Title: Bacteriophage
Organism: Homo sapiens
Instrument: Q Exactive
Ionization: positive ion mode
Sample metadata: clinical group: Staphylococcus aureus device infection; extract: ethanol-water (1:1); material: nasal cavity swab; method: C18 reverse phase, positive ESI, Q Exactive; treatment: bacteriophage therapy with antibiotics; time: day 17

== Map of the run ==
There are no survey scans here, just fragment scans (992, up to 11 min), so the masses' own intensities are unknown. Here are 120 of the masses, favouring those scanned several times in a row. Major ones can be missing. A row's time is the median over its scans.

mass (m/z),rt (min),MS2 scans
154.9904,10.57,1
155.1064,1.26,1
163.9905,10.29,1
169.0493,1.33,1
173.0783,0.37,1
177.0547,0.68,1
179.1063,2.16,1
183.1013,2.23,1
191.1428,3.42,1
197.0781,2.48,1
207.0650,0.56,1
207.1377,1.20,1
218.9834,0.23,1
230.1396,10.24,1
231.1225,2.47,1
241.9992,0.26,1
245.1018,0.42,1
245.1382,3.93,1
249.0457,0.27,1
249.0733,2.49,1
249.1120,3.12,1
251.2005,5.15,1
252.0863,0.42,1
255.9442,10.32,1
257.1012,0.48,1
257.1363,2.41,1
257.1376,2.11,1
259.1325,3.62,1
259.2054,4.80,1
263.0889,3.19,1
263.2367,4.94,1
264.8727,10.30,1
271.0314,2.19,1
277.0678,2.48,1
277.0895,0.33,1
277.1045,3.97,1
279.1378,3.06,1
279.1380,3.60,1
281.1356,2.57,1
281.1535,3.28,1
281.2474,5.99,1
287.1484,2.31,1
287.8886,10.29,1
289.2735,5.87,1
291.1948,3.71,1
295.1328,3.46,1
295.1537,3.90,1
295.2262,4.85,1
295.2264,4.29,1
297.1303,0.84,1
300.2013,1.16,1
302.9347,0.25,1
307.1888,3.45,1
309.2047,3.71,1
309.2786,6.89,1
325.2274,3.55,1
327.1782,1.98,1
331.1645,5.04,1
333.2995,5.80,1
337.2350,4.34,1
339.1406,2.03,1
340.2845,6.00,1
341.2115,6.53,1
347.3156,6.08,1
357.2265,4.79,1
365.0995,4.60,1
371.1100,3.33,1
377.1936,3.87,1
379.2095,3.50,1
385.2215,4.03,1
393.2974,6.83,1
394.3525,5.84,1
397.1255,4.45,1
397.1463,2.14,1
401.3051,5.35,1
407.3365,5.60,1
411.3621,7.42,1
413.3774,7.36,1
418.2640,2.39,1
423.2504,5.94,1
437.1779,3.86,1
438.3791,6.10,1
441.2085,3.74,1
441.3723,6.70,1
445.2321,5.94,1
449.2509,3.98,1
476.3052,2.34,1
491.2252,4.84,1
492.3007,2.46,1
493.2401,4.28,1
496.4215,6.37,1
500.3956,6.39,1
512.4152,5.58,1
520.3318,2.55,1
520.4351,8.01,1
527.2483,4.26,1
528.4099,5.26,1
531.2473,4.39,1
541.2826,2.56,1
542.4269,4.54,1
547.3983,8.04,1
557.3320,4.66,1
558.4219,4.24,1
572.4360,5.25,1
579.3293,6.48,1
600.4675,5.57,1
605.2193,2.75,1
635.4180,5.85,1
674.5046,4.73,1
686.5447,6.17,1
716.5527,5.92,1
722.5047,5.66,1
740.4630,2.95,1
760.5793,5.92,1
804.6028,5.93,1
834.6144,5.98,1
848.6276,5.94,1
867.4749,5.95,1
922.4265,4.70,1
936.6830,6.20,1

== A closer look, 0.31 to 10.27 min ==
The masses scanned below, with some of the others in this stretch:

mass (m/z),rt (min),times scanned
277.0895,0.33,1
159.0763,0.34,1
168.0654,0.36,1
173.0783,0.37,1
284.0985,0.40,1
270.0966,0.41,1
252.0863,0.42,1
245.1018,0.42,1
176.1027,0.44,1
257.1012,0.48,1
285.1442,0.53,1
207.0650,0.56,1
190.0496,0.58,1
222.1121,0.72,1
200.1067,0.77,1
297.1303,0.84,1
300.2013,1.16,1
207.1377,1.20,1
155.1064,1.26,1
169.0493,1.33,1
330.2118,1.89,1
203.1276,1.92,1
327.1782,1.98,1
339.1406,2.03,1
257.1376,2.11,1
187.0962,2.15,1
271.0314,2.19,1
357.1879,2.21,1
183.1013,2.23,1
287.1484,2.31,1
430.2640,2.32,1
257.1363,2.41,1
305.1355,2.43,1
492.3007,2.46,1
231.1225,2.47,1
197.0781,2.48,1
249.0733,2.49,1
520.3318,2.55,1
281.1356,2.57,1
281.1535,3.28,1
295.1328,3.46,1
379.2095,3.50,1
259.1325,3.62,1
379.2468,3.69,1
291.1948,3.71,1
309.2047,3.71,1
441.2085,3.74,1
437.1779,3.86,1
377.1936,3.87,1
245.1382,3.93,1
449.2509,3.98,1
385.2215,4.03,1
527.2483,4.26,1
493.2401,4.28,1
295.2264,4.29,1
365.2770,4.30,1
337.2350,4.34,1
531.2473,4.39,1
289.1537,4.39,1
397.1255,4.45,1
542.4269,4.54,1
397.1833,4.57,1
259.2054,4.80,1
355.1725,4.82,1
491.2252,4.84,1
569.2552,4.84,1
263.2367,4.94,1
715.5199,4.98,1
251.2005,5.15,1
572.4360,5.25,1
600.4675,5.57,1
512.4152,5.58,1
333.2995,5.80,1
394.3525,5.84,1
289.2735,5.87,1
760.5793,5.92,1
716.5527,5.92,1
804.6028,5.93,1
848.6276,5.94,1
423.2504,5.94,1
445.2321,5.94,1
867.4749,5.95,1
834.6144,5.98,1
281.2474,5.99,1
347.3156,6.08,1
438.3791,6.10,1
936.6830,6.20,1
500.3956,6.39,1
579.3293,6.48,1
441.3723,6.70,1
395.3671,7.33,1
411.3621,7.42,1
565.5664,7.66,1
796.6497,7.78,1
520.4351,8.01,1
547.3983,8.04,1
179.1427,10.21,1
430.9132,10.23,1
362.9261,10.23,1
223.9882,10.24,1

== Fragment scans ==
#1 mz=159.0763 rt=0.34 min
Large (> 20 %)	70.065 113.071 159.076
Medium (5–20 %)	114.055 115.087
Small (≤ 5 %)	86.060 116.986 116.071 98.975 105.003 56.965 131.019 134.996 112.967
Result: Likely formula C6H10N2O3 ([M+H]+, ion C6H11N2O3+). Class: Carboxylic acids and derivatives.
Ranked candidates for C6H10N2O3 [M+H]+: 0.09 NC(CCCN=C=O)C(=O)O (in silico); 0.07 2-oxo-1,3-diazepane-4-carboxylic acid, O=C1NCCCC(C(=O)O)N1; 0.84 not listed
Assigned peaks: 159.076: C6H11N2O3+ (precursor); 115.087: C5H11N2O+ (loss of CO2); 114.055: C5H8NO2+ (loss of CH3NO); 113.071: C5H9N2O+ (loss of CH2O2); 70.065: C4H8N+ (loss of C2H3NO3)

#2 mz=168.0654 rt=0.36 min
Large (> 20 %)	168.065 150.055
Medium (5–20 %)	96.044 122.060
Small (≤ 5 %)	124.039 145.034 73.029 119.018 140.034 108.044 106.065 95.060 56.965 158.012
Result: Ion formula C8H10NO3+; adduct and structure open.
Assigned peaks: 168.065: C8H10NO3+ (precursor); 150.055: C8H8NO2+ (loss of H2O); 140.034: C6H6NO3+ (loss of C2H4); 124.039: C6H6NO2+ (loss of C2H4O); 122.060: C7H8NO+ (loss of CH2O2); 108.044: C6H6NO+ (loss of C2H4O2); 106.065: C7H8N+ (loss of CH2O3); 96.044: C5H6NO+ (loss of C3H4O2); 73.029: C3H5O2+ (loss of C5H5NO)

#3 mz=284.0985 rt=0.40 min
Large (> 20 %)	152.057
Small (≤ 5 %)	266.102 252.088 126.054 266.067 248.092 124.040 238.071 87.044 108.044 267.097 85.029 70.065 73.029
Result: Likely formula C10H13N5O5 ([M+H]+, ion C10H14N5O5+).
Ranked candidates for C10H13N5O5 [M+H]+: 0.10 Crotonoside, Nc1nc(O)nc2c1ncn2C1OC(CO)C(O)C1O; 0.05 Guanosine, Nc1nc2c(ncn2C2OC(CO)C(O)C2O)c(=O)[nH]1; 0.85 not listed
Assigned peaks: 152.057: C5H6N5O+

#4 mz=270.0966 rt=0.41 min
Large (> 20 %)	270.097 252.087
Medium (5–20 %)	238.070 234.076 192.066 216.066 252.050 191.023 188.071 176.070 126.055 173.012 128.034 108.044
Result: Ion formula C12H16NO6+; adduct and structure open.
Assigned peaks: 270.097: C12H16NO6+ (precursor); 252.087: C12H14NO5+ (loss of H2O); 238.070: C11H12NO5+ (loss of CH4O); 234.076: C12H12NO4+ (loss of 2 H2O); 216.066: C12H10NO3+ (loss of 3 H2O); 192.066: C10H10NO3+ (loss of C2H6O3); 188.071: C11H10NO2+; 176.070: C10H10NO2+ (loss of C2H6O4); 128.034: C5H6NO3+; 126.055: C6H8NO2+; 108.044: C6H6NO+

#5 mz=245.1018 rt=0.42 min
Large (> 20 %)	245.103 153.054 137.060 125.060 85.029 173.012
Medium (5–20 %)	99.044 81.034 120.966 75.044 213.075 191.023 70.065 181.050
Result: Formula C11H16O6 ([M+H]+), rings plus double bonds: 4. No structure assigned.
Assigned peaks: 245.103: C11H17O6+ (precursor); 213.075: C10H13O5+ (loss of CH4O); 181.050: C9H9O4+; 153.054: C8H9O3+ (loss of C3H8O3); 137.060: C8H9O2+; 125.060: C7H9O2+; 99.044: C5H7O2+; 85.029: C4H5O2+; 81.034: C5H5O+; 75.044: C3H7O2+

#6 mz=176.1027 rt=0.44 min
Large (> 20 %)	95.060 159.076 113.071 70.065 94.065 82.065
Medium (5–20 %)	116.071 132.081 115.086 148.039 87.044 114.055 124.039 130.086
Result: Likely formula C6H13N3O3 ([M+H]+, ion C6H14N3O3+).
Ranked candidates for C6H13N3O3 [M+H]+: 0.26 Citrulline, NC(=O)NCCCC(N)C(=O)O; 0.74 not listed
Assigned peaks: 159.076: C6H11N2O3+ (loss of NH3); 116.071: C5H10NO2+ (loss of CH4N2O); 115.086: C5H11N2O+ (loss of CH3NO2); 114.055: C5H8NO2+ (loss of CH6N2O); 113.071: C5H9N2O+ (loss of CH5NO2); 95.060: C5H7N2+; 87.044: C4H7O2+ (loss of C2H7N3O); 82.065: C5H8N+ (loss of CH6N2O3); 70.065: C4H8N+

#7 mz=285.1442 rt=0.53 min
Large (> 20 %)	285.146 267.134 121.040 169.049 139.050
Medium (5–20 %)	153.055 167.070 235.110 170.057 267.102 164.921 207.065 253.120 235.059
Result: Tentative composition C13H21N2O5+.
Ranked candidates for C13H20N2O5 [M+H]+: 0.13 Cn1cc(CC(O)CCC2OCCCO2)c(=O)[nH]c1=O; 0.87 not listed
Assigned peaks: 285.146: C13H21N2O5+ (precursor); 267.134: C13H19N2O4+ (loss of H2O); 207.065: C11H11O4+; 170.057: C8H10O4+•; 169.049: C8H9O4+; 167.070: C9H11O3+; 153.055: C8H9O3+; 139.050: C6H7N2O2+; 121.040: C6H5N2O+

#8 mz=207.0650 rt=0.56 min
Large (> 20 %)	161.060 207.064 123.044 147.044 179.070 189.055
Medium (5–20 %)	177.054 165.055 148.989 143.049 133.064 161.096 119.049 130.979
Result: Ion formula C11H11O4+; adduct and structure open.
Assigned peaks: 207.064: C11H11O4+ (precursor); 189.055: C11H9O3+ (loss of H2O); 179.070: C10H11O3+ (loss of CO); 177.054: C10H9O3+ (loss of CH2O); 165.055: C9H9O3+ (loss of C2H2O); 161.060: C10H9O2+ (loss of CH2O2); 147.044: C9H7O2+ (loss of C2H4O2); 143.049: C10H7O+ (loss of CH2O2 + H2O); 133.064: C9H9O+ (loss of C2H2O3); 123.044: C7H7O2+ (loss of C4H4O2); 119.049: C8H7O+ (loss of C3H4O3)

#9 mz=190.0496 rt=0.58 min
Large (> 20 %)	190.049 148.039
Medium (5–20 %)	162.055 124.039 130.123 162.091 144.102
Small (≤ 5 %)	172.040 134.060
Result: Ion formula C10H8NO3+; adduct and structure open.
Ranked candidates for C10H7NO3 [M+H]+: 0.22 1-Acetylisatin, CC(=O)N1C(=O)C(=O)c2ccccc21; 0.78 not listed
Assigned peaks: 190.049: C10H8NO3+ (precursor); 172.040: C10H6NO2+ (loss of H2O); 162.055: C9H8NO2+ (loss of CO); 148.039: C8H6NO2+ (loss of C2H2O); 134.060: C8H8NO+ (loss of C2O2); 124.039: C6H6NO2+ (loss of C4H2O)

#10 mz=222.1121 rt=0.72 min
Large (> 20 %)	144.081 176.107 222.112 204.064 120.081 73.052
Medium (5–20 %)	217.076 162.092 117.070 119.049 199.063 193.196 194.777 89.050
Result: Likely formula C12H15NO3 ([M+H]+, ion C12H16NO3+).
Ranked candidates for C12H15NO3 [M+H]+: 0.10 2-(2-oxopropylamino)-3-phenylpropanoic acid, CC(=O)CNC(Cc1ccccc1)C(=O)O; 0.90 not listed
Assigned peaks: 222.112: C12H16NO3+ (precursor); 176.107: C11H14NO+ (loss of CH2O2); 162.092: C10H12NO+ (loss of C2H4O2); 144.081: C10H10N+ (loss of C2H6O3); 120.081: C8H10N+; 119.049: C8H7O+; 117.070: C9H9+

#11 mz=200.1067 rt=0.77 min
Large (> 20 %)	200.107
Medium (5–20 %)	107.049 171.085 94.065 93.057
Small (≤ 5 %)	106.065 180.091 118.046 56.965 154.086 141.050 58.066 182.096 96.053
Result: Likely formula C13H13NO ([M+H]+, ion C13H14NO+).
Assigned peaks: 200.107: C13H14NO+ (precursor); 182.096: C13H12N+ (loss of H2O); 107.049: C7H7O+ (loss of C6H7N); 106.065: C7H8N+ (loss of C6H6O); 94.065: C6H8N+; 93.057: C6H7N+•; 58.066: C3H8N+

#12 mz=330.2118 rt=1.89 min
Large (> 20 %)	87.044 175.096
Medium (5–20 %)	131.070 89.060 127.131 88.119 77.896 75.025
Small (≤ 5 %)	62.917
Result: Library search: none. Formula: undetermined. Fragments with one fitting formula: 89.060 C4H9O2+, 87.044 C4H7O2+.

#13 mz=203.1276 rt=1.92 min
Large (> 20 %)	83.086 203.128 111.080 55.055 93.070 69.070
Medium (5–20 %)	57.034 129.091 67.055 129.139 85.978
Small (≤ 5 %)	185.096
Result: Ion formula C10H19O4+; adduct and structure open.
Ranked candidates: 0.11 O=C(CCCCCCO)OCC(O)CO as [M+H-H2O]+ (in silico); 0.04 2,3-dihydroxypropyl hept-4-enoate, CCC=CCCC(=O)OCC(O)CO as [M+H]+; 0.85 not listed
Assigned peaks: 203.128: C10H19O4+ (precursor); 129.091: C7H13O2+ (loss of C3H6O2); 111.080: C7H11O+ (loss of C3H8O3); 93.070: C7H9+; 83.086: C6H11+; 69.070: C5H9+; 67.055: C5H7+; 57.034: C3H5O+; 55.055: C4H7+

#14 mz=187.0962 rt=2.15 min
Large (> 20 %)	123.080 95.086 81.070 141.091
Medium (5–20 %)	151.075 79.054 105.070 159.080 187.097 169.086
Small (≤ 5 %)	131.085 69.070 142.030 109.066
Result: Likely formula C9H14O4 ([M+H]+, ion C9H15O4+).
Assigned peaks: 187.097: C9H15O4+ (precursor); 169.086: C9H13O3+ (loss of H2O); 151.075: C9H11O2+ (loss of 2 H2O); 141.091: C8H13O2+ (loss of CH2O2); 123.080: C8H11O+ (loss of CH2O2 + H2O); 105.070: C8H9+; 95.086: C7H11+ (loss of C2H4O4); 81.070: C6H9+; 79.054: C6H7+

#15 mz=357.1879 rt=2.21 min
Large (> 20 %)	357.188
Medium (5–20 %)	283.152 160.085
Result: Tentative composition C16H30NaO7+. A better scan would help confirm this.
Assigned peaks: 357.188: C16H30NaO7+ (precursor); 283.152: C13H24NaO5+ (loss of C3H6O2)

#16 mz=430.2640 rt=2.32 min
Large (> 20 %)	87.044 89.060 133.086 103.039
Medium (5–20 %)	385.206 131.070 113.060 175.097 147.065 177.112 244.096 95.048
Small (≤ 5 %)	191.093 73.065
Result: Likely formula C18H36O10 ([M+NH4]+, ion C18H40NO10+).
Ranked candidates for C18H36O10 [M+NH4]+: 0.19 CC(=O)OCCOCCOCCOCCOCCOCCOCCOCCO (in silico); 0.04 OCCOCCOCCOC=COCCOCCOCCOCCOCCO; 0.77 not listed
Assigned peaks: 385.206: C16H33O10+ (loss of C2H7N); 177.112: C8H17O4+; 175.097: C8H15O4+; 147.065: C6H11O4+; 133.086: C6H13O3+; 131.070: C6H11O3+; 113.060: C6H9O2+; 103.039: C4H7O3+; 95.048: C6H7O+; 89.060: C4H9O2+; 87.044: C4H7O2+; 73.065: C4H9O+

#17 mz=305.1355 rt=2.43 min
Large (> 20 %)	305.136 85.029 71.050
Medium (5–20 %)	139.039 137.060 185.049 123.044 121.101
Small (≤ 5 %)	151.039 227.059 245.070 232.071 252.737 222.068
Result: Likely formula C15H22O5 ([M+Na]+, ion C15H22NaO5+). Class: Prenol lipids.
Ranked candidates for C15H22O5 [M+Na]+: 0.21 Octyl gallate, CCCCCCCCOC(=O)c1cc(O)c(O)c(O)c1; 0.79 not listed
Assigned peaks: 305.136: C15H22NaO5+ (precursor); 232.071: C11H13NaO4+•; 151.039: C8H7O3+; 139.039: C7H7O3+; 137.060: C8H9O2+; 123.044: C7H7O2+; 121.101: C9H13+; 85.029: C4H5O2+; 71.050: C4H7O+

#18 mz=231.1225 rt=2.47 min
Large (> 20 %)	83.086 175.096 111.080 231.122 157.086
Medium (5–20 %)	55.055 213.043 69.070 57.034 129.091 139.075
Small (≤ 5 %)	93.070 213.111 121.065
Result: Level 3: related to the [M+H]+ ion of Suberyl glycine, O=C(O)CCCCCCC(=O)NCC(=O)O, with +CH -N (-0.9952 Da). (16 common, 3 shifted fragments) That gives C11H18O5 ([M+H]+). Treat the relationship as a lead only.
Assigned peaks: 231.122: C11H19O5+ (precursor); 213.111: C11H17O4+ (loss of H2O); 175.096: C8H15O4+ (loss of C3H4O); 157.086: C8H13O3+ (loss of C3H6O2); 139.075: C8H11O2+ (loss of C3H8O3); 129.091: C7H13O2+; 121.065: C8H9O+; 111.080: C7H11O+; 93.070: C7H9+; 83.086: C6H11+; 69.070: C5H9+; 55.055: C4H7+

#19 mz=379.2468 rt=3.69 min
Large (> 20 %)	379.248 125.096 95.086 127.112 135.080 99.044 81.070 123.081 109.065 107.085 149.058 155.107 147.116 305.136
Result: Likely formula C22H34O5 ([M+H]+, ion C22H35O5+).
Assigned peaks: 379.248: C22H35O5+ (precursor); 155.107: C9H15O2+; 147.116: C11H15+; 135.080: C9H11O+; 127.112: C8H15O+; 125.096: C8H13O+; 123.081: C8H11O+; 109.065: C7H9O+; 107.085: C8H11+; 99.044: C5H7O2+; 95.086: C7H11+; 81.070: C6H9+

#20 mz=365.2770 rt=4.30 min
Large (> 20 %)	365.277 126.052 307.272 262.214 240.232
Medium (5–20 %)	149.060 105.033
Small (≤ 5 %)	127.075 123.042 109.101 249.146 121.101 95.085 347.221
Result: [M+Na]+ of C19H38N2O3; probably Lauramidopropyl betaine, CCCCCCCCCCCC(=O)NCCC[N+](C)(C)CC(=O)[O-] or a near isomer.
Assigned peaks: 365.277: C19H38N2NaO3+ (precursor); 307.272: C17H36N2NaO+ (loss of C2H2O2); 262.214: C15H29NNaO+; 240.232: C15H30NO+; 149.060: C9H9O2+; 127.075: C7H11O2+; 126.052: C4H9NNaO2+; 123.042: C5H8NaO2+; 105.033: C7H5O+

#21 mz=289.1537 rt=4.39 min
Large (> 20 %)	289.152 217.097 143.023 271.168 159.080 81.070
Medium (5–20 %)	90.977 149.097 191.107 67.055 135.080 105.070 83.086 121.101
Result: Tentative composition C16H21N2O3+. This spectrum alone may not be enough to confirm it.
Assigned peaks: 289.152: C16H21N2O3+ (precursor); 217.097: C12H13N2O2+ (loss of C4H8O); 191.107: C12H15O2+ (loss of C4H6N2O); 159.080: C11H11O+; 149.097: C10H13O+; 135.080: C9H11O+; 121.101: C9H13+; 105.070: C8H9+; 83.086: C6H11+; 81.070: C6H9+; 67.055: C5H7+

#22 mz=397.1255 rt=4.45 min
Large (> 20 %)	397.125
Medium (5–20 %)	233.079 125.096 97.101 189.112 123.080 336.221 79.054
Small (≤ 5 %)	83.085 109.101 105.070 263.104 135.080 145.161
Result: Tentative composition C20H22NaO7+.
Assigned peaks: 397.125: C20H22NaO7+ (precursor); 263.104: C16H16NaO2+; 233.079: C11H14NaO4+; 189.112: C9H17O4+; 135.080: C9H11O+; 125.096: C8H13O+; 123.080: C8H11O+; 109.101: C8H13+; 105.070: C8H9+; 97.101: C7H13+; 83.085: C6H11+; 79.054: C6H7+

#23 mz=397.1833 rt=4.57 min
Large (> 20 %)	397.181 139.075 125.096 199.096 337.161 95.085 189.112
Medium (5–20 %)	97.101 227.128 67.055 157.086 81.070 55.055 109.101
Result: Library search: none. Tentative formulas, best first: C18H30NaO8+ 0.28. Losses from the precursor: C2H4O2 to 337.161. Fragments with one fitting formula: 157.086 C8H13O3+, 125.096 C8H13O+, 109.101 C8H13+, 97.101 C7H13+, 95.085 C7H11+, 81.070 C6H9+, 67.055 C5H7+, 55.055 C4H7+.

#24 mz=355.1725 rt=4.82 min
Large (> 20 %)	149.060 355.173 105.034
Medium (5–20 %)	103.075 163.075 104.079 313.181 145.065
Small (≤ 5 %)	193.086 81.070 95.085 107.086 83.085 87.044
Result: Tentative composition C16H28NaO7+. This spectrum alone may not be enough to confirm it.
Assigned peaks: 355.173: C16H28NaO7+ (precursor); 163.075: C10H11O2+; 149.060: C9H9O2+; 145.065: C10H9O+; 105.034: C7H5O+; 103.075: C5H11O2+

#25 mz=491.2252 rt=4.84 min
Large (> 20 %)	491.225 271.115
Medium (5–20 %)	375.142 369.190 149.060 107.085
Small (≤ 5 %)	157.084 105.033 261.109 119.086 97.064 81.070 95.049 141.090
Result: Likely formula C24H36O9 ([M+Na]+, ion C24H36NaO9+). Class: Benzene and substituted derivatives.
Assigned peaks: 491.225: C24H36NaO9+ (precursor); 375.142: C18H24NaO7+; 369.190: C19H29O7+; 271.115: C11H20NaO6+; 261.109: C13H18NaO4+; 157.084: C6H14NaO3+; 149.060: C9H9O2+; 119.086: C9H11+; 107.085: C8H11+; 105.033: C7H5O+; 97.064: C6H9O+; 95.049: C6H7O+; 81.070: C6H9+

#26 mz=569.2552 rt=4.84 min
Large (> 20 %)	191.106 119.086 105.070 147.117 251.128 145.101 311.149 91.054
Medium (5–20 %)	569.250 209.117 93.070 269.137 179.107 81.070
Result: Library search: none. Formula: undetermined. Fragments with one fitting formula: 147.117 C11H15+, 145.101 C11H13+, 119.086 C9H11+, 105.070 C8H9+, 93.070 C7H9+, 91.054 C7H7+, 81.070 C6H9+.

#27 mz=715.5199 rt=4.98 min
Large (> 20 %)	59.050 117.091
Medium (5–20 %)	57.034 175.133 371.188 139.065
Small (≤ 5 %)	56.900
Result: [M+H]+ of C36H74O13, probably PPG (12), CC(O)COC(C)COC(C)COC(C)COC(C)COC(C)COC(C)COC(C)COC(C)COC(C)COC(C)COC(C)CO. Class: Organooxygen compounds.
Ranked candidates for C36H74O13 [M+H]+: 0.87 PPG (12), CC(O)COC(C)COC(C)COC(C)COC(C)COC(C)COC(C)COC(C)COC(C)COC(C)COC(C)COC(C)CO; 0.13 not listed
Assigned peaks: 175.133: C9H19O3+; 117.091: C6H13O2+; 59.050: C3H7O+; 57.034: C3H5O+

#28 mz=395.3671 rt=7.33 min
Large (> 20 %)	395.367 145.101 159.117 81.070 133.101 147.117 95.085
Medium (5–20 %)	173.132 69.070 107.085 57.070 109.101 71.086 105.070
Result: Likely formula C29H50O2 ([M+H-2H2O]+, ion C29H47+). Class: Steroids and steroid derivatives.
Assigned peaks: 395.367: C29H47+ (precursor); 173.132: C13H17+; 159.117: C12H15+; 147.117: C11H15+; 145.101: C11H13+; 133.101: C10H13+; 109.101: C8H13+; 107.085: C8H11+; 105.070: C8H9+; 95.085: C7H11+; 81.070: C6H9+; 71.086: C5H11+; 69.070: C5H9+; 57.070: C4H9+

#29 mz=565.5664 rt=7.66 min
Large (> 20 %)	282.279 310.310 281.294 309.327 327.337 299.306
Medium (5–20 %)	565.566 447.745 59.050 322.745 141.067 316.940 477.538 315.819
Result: [M+H]+ of C36H72N2O2; probably N-[2-(hexadecanoylamino)ethyl]octadecanamide, CCCCCCCCCCCCCCCCCC(=O)NCCNC(=O)CCCCCCCCCCCCCCC or a near isomer.
Assigned peaks: 565.566: C36H73N2O2+ (precursor); 477.538: C34H69+ (loss of C2H4N2O2); 327.337: C20H43N2O+; 310.310: C20H40NO+; 309.327: C20H41N2+; 299.306: C18H39N2O+; 282.279: C18H36NO+; 281.294: C18H37N2+; 59.050: C3H7O+

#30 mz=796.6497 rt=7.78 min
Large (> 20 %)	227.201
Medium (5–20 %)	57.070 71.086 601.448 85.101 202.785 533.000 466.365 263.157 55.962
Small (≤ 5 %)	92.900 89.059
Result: [M+NH4]+ of C43H86O11; probably CCCCCCCCCCCCCOCCOCCOCCOCCOCCOCCOCCOCCOCCOC(=O)CCCCCCCCCCC or a near isomer. Class: Fatty Acyls.
Assigned peaks: 227.201: C14H27O2+; 85.101: C6H13+; 71.086: C5H11+; 57.070: C4H9+

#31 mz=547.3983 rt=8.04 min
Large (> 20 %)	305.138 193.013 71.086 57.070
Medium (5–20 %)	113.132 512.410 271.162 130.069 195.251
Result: Likely formula C33H54O6 ([M+H]+, ion C33H55O6+). Class: Benzene and substituted derivatives.
Assigned peaks: 305.138: C17H21O5+; 193.013: C9H5O5+; 113.132: C8H17+; 71.086: C5H11+; 57.070: C4H9+

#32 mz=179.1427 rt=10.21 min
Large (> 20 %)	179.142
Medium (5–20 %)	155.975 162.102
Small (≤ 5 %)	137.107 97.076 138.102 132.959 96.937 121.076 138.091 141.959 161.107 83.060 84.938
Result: Tentative composition C12H19O+. This spectrum alone may not be enough to confirm it.

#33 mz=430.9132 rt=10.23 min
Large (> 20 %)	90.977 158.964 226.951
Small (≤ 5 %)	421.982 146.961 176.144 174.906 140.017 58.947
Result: Reads as salt cluster ion.

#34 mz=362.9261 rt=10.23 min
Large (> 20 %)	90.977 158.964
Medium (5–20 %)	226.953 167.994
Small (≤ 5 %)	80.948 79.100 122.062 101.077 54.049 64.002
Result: Reads as salt cluster ion.

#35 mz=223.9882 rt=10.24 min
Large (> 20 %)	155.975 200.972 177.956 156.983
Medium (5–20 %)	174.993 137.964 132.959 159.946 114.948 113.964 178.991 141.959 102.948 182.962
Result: Reads as inorganic or metal-containing ion.

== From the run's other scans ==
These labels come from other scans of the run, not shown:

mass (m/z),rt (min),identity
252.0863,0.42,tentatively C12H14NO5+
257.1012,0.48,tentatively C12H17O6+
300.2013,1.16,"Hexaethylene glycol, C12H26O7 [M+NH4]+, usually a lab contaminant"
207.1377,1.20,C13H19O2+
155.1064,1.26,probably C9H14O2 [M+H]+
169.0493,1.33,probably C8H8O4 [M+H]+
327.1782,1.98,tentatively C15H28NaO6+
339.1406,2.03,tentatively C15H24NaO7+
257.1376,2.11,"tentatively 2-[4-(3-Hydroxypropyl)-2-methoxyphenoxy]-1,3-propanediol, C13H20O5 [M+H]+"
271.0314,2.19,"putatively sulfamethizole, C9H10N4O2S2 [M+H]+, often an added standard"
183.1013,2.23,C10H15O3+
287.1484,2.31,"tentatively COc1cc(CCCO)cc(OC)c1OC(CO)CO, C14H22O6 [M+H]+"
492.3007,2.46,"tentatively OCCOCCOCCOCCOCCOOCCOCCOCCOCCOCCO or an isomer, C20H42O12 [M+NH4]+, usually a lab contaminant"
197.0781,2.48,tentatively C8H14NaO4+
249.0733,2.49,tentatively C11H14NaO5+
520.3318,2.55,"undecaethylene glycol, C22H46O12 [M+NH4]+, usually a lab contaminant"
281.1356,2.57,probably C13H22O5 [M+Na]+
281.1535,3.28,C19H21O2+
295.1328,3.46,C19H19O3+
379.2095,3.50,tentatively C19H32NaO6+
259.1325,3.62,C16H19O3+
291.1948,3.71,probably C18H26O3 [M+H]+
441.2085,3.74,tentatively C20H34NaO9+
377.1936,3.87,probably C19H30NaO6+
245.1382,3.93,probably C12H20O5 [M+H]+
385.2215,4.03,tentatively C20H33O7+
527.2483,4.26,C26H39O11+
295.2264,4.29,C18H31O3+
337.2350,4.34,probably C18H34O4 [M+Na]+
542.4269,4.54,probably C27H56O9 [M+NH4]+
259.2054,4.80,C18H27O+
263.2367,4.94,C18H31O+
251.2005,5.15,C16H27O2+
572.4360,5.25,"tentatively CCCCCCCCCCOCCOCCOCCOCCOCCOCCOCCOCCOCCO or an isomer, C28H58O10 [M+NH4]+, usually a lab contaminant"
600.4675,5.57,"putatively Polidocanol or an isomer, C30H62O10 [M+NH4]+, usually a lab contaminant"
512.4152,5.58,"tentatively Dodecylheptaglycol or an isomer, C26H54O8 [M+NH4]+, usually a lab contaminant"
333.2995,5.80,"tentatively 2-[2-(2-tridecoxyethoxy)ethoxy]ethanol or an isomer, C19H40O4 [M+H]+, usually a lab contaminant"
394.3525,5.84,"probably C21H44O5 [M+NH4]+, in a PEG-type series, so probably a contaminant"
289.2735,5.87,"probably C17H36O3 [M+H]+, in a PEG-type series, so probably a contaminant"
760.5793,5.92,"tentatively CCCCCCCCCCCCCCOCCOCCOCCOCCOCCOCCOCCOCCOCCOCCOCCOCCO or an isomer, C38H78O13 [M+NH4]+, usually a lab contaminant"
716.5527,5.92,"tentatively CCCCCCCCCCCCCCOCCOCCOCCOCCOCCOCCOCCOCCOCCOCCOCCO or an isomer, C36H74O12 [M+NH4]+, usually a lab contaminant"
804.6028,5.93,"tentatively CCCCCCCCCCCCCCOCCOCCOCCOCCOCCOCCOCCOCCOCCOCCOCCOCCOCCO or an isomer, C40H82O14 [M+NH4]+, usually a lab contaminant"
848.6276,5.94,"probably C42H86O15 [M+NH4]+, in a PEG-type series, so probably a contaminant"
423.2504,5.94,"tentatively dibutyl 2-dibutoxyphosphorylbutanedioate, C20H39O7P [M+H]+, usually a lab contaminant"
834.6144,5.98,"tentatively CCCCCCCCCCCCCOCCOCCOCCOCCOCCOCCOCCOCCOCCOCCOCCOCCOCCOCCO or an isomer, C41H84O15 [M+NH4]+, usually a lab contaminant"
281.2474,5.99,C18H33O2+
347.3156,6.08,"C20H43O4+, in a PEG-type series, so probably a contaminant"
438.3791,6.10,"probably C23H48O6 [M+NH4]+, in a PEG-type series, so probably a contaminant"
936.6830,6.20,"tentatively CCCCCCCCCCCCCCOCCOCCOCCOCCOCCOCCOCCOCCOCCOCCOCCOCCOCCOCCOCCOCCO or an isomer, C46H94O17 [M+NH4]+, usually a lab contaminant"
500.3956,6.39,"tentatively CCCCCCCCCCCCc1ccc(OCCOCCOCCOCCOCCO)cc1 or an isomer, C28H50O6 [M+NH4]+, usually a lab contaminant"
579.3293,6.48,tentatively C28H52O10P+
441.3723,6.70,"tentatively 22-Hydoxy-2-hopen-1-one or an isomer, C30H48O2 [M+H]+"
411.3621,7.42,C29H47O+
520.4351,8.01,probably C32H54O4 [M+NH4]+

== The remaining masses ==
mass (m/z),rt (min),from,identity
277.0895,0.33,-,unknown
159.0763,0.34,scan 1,probably C6H10N2O3 [M+H]+
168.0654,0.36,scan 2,C8H10NO3+
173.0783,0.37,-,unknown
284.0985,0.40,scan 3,probably C10H13N5O5 [M+H]+
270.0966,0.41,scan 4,C12H16NO6+
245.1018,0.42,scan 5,probably C11H16O6 [M+H]+
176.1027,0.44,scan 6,probably C6H13N3O3 [M+H]+
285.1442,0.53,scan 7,tentatively C13H21N2O5+
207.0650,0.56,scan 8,C11H11O4+
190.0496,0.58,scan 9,C10H8NO3+
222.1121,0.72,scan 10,probably C12H15NO3 [M+H]+
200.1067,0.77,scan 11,probably C13H13NO [M+H]+
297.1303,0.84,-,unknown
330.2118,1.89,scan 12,unknown
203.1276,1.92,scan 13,C10H19O4+
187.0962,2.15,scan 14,probably C9H14O4 [M+H]+
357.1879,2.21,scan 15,tentatively C16H30NaO7+
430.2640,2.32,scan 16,probably C18H36O10 [M+NH4]+
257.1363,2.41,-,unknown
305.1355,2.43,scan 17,probably C15H22O5 [M+Na]+
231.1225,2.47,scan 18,probably C11H18O5 [M+H]+
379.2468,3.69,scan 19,probably C22H34O5 [M+H]+
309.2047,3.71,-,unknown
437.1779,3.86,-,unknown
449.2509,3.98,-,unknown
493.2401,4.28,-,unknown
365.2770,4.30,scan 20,"likely Lauramidopropyl betaine or an isomer, C19H38N2O3 [M+Na]+, usually a lab contaminant"
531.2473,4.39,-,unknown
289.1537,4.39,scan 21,tentatively C16H21N2O3+
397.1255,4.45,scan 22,tentatively C20H22NaO7+
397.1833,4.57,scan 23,unknown
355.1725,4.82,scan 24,tentatively C16H28NaO7+
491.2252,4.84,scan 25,probably C24H36O9 [M+Na]+
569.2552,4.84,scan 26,unknown
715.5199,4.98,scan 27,"likely PPG (12), C36H74O13 [M+H]+, usually a lab contaminant"
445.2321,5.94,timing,"probably [M+Na]+ of the molecule that gives 423.2504 (tentatively dibutyl 2-dibutoxyphosphorylbutanedioate), usually a lab contaminant"
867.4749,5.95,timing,"probably [2M+Na]+ of the molecule that gives 423.2504 (tentatively dibutyl 2-dibutoxyphosphorylbutanedioate), usually a lab contaminant"
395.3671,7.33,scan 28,probably C29H50O2 [M+H-2H2O]+
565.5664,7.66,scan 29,"likely N-[2-(hexadecanoylamino)ethyl]octadecanamide or an isomer, C36H72N2O2 [M+H]+, usually a lab contaminant"
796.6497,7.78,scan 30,"likely CCCCCCCCCCCCCOCCOCCOCCOCCOCCOCCOCCOCCOCCOC(=O)CCCCCCCCCCC or an isomer, C43H86O11 [M+NH4]+, usually a lab contaminant"
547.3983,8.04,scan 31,probably C33H54O6 [M+H]+
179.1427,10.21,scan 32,tentatively C12H19O+
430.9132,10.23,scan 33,probably a salt cluster ion
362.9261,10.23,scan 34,probably a salt cluster ion
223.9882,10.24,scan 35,probably an inorganic or metal-containing ion

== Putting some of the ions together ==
- At 5.94 min, 3 masses probably come from one molecule, tentatively dibutyl 2-dibutoxyphosphorylbutanedioate (C20H39O7P), usually a lab contaminant: 423.2504 [M+H]+, 445.2321 [M+Na]+ and 867.4749 [2M+Na]+.